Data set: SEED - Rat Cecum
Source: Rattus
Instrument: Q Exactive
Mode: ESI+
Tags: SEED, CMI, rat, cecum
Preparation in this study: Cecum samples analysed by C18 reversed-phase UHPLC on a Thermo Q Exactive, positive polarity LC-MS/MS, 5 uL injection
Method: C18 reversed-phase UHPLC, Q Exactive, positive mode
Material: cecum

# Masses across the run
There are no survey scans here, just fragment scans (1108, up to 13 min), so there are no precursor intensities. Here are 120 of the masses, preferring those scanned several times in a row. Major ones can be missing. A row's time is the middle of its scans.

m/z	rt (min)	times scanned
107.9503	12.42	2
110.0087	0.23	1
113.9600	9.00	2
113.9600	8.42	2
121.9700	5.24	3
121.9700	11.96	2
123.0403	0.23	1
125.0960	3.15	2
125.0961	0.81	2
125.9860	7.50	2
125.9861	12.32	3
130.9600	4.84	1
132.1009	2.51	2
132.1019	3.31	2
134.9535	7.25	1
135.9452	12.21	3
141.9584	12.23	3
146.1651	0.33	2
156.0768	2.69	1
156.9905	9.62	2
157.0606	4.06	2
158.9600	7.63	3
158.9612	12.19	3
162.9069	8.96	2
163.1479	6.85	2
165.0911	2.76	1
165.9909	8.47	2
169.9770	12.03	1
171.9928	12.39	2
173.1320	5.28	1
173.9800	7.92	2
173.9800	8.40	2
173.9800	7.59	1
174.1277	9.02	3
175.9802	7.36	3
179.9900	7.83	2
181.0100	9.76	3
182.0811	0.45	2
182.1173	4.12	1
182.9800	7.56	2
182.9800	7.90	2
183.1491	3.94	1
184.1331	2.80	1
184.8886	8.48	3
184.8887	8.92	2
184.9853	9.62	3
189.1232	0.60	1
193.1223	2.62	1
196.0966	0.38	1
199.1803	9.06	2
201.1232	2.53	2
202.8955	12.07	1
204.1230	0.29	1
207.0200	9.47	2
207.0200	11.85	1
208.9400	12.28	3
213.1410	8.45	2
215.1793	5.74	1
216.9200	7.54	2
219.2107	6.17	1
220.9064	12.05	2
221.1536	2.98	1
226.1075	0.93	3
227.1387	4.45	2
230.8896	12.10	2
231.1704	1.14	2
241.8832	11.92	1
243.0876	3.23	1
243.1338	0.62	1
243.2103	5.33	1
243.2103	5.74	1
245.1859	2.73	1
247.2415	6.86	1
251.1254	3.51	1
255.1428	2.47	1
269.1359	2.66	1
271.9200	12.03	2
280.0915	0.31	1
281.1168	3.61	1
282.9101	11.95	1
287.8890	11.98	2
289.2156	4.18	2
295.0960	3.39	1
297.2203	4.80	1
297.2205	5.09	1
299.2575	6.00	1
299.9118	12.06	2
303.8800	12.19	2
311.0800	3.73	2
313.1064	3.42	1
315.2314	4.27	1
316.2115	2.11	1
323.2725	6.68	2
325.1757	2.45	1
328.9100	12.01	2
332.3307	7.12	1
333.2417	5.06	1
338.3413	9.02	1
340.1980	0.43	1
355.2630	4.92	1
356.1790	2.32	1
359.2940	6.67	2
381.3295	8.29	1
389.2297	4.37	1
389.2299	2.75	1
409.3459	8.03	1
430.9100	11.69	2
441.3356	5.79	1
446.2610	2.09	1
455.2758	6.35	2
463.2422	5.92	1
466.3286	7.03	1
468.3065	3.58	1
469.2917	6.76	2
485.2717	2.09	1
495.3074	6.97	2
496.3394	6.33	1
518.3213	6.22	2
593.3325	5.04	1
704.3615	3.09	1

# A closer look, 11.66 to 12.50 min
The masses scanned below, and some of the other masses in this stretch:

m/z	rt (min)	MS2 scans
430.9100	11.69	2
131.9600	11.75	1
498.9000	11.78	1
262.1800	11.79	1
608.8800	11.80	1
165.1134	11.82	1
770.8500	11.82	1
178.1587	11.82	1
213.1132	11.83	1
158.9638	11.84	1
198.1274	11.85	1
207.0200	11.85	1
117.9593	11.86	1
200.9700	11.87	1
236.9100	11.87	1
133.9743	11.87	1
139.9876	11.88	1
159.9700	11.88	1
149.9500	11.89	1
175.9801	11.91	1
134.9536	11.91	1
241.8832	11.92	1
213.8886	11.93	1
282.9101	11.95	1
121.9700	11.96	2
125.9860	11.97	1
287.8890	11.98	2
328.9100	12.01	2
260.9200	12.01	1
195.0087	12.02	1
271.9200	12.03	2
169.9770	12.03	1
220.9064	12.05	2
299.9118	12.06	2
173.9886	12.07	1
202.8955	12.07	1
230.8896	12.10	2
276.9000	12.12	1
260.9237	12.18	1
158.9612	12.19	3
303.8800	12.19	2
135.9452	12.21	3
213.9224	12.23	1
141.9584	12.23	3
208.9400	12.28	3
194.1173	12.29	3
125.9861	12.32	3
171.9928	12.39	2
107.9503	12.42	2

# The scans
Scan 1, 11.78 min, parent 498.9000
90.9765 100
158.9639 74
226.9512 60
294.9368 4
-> Likely salt cluster ion. (p = 0.96)

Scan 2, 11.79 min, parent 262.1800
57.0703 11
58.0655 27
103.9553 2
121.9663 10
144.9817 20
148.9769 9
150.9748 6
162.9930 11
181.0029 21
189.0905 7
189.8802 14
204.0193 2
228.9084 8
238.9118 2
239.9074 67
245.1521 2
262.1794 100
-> Ion formula probably C16H24NO2+.

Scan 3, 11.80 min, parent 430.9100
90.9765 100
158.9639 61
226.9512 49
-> Likely salt cluster ion. (p = 0.80)

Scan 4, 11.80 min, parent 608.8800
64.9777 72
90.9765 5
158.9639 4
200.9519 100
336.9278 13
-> Likely inorganic or metal-containing ion. (p = 0.80)

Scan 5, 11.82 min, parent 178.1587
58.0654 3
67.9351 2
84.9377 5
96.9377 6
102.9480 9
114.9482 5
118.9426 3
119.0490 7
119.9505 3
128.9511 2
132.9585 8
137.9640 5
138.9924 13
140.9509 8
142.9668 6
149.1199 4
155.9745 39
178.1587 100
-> Ion formula C12H20N+; adduct and structure open. This scan alone may not settle the call.

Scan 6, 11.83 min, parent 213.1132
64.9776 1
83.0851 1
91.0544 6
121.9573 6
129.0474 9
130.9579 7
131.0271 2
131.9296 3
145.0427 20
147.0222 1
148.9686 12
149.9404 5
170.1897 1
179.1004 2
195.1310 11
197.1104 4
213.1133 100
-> Ion formula probably C12H13N4+. This scan alone may not settle the call.

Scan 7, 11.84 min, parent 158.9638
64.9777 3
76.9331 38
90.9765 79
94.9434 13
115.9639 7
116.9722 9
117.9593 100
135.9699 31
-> Likely salt cluster ion. (p = 0.80)

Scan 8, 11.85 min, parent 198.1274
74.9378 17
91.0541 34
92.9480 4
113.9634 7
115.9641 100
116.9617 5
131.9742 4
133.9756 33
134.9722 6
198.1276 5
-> Ion formula C14H16N+; adduct and structure open. Some main peaks are unassigned, so the spectrum may be mixed.

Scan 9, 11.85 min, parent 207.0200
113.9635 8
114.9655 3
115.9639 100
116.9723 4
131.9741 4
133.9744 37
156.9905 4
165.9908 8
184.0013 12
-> Likely inorganic or metal-containing ion. This scan alone may not settle the call. (p = 0.78)

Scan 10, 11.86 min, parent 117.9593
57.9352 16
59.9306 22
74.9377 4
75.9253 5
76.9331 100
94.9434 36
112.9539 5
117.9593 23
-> Likely inorganic or metal-containing ion. (p = 0.80)

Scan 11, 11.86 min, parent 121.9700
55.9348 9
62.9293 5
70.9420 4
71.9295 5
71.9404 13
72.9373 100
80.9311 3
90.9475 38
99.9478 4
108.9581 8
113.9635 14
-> Likely inorganic or metal-containing ion. (p = 0.80)

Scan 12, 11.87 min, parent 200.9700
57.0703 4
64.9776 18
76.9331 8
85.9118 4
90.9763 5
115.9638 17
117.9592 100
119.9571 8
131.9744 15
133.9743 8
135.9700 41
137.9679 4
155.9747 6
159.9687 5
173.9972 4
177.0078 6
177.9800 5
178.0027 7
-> Likely inorganic or metal-containing ion. (p = 0.80)

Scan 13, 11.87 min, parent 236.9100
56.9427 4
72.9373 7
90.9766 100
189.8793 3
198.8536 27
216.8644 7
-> Likely inorganic or metal-containing ion. (p = 0.65)

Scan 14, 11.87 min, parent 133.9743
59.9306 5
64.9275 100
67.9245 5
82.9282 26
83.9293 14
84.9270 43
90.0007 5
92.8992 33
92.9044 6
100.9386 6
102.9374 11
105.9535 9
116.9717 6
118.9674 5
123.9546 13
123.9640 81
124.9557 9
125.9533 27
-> Likely inorganic or metal-containing ion. (p = 0.80)

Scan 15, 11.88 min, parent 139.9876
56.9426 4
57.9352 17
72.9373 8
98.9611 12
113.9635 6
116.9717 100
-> Probably not a sample metabolite as such: nickel adduct ion, NiC4H6N2+. (p = 0.60)

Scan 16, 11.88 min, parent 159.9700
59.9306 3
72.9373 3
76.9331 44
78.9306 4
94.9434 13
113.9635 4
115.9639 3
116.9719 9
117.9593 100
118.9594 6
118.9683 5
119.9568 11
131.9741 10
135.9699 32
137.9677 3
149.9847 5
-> Likely inorganic or metal-containing ion. (p = 0.80)

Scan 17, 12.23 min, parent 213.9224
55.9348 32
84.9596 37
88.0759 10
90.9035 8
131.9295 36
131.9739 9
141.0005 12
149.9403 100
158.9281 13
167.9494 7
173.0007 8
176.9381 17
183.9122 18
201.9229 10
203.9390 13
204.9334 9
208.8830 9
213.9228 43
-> Likely inorganic or metal-containing ion. (p = 0.80)

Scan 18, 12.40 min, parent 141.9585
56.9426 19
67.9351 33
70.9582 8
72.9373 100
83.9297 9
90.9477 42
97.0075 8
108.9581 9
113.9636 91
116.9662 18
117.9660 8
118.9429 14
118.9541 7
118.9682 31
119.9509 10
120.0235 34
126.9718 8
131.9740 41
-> Likely inorganic or metal-containing ion. (p = 0.80)

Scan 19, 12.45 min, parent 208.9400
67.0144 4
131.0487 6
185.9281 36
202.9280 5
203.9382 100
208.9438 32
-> Likely inorganic or metal-containing ion. This scan alone may not settle the call. (p = 0.78)

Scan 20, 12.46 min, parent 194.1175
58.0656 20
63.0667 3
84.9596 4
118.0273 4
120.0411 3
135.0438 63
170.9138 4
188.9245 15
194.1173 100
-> Tentatively (4-carboxyphenyl)methyl-trimethylazanium, C[N+](C)(C)Cc1ccc(C(=O)O)cc1 or a related isomer (C11H16NO2, [M]+). (p = 0.51).
Assigned peaks:
- 58.0656 C3H8N+
- 135.0438 C8H7O2+ loss of C3H9N
- 194.1173 C11H16NO2+ (precursor)
Chance of each structure for C11H16NO2 [M]+:
- (4-carboxyphenyl)methyl-trimethylazanium, C[N+](C)(C)Cc1ccc(C(=O)O)cc1 (39%)
- (3-carboxyphenyl)methyl-trimethylazanium, C[N+](C)(C)Cc1cccc(C(=O)O)c1 (3%)
- other (58%)

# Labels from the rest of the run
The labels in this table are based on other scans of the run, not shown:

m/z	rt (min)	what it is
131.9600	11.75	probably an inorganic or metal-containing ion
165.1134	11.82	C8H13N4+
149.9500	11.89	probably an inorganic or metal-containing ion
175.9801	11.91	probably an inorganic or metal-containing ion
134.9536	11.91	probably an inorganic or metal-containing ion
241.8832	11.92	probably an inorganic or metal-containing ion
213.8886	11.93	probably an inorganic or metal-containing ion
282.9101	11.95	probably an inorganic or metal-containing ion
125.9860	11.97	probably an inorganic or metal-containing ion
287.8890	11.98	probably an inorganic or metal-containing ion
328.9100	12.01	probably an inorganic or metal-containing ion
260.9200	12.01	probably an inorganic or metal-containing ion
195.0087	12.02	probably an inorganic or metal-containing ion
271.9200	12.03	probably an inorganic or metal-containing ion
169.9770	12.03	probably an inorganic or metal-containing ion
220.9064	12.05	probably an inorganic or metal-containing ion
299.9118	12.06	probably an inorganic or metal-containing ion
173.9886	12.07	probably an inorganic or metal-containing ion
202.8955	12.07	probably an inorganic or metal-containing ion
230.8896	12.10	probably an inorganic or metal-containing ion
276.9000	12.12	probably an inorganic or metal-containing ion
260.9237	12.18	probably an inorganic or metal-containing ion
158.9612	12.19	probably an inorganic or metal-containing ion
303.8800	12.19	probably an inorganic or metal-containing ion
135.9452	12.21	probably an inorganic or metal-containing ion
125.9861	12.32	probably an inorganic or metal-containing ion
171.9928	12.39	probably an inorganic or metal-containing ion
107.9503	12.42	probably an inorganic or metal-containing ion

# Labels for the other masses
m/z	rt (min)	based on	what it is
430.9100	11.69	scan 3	probably a salt cluster ion
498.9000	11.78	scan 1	probably a salt cluster ion
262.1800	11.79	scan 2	tentatively C16H24NO2+
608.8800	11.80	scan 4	probably an inorganic or metal-containing ion
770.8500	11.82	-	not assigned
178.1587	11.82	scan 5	probably C12H20N+
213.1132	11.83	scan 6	tentatively C12H13N4+
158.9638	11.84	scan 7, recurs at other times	probably a salt cluster ion (perhaps background, or a peak's tail)
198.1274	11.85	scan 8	probably C14H16N+ (the spectrum may be mixed)
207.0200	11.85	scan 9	probably an inorganic or metal-containing ion
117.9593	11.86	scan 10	probably an inorganic or metal-containing ion
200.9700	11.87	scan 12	probably an inorganic or metal-containing ion
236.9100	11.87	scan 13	probably an inorganic or metal-containing ion
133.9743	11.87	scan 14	probably an inorganic or metal-containing ion
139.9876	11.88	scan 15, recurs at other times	probably a nickel adduct ion (perhaps background, or a peak's tail)
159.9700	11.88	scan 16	probably an inorganic or metal-containing ion
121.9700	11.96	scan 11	probably an inorganic or metal-containing ion
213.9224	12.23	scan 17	probably an inorganic or metal-containing ion
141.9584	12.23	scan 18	probably an inorganic or metal-containing ion
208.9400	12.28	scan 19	probably an inorganic or metal-containing ion
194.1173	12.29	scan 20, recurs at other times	tentatively (4-carboxyphenyl)methyl-trimethylazanium or an isomer, C11H16NO2 [M]+, usually a lab contaminant (perhaps background, or a peak's tail)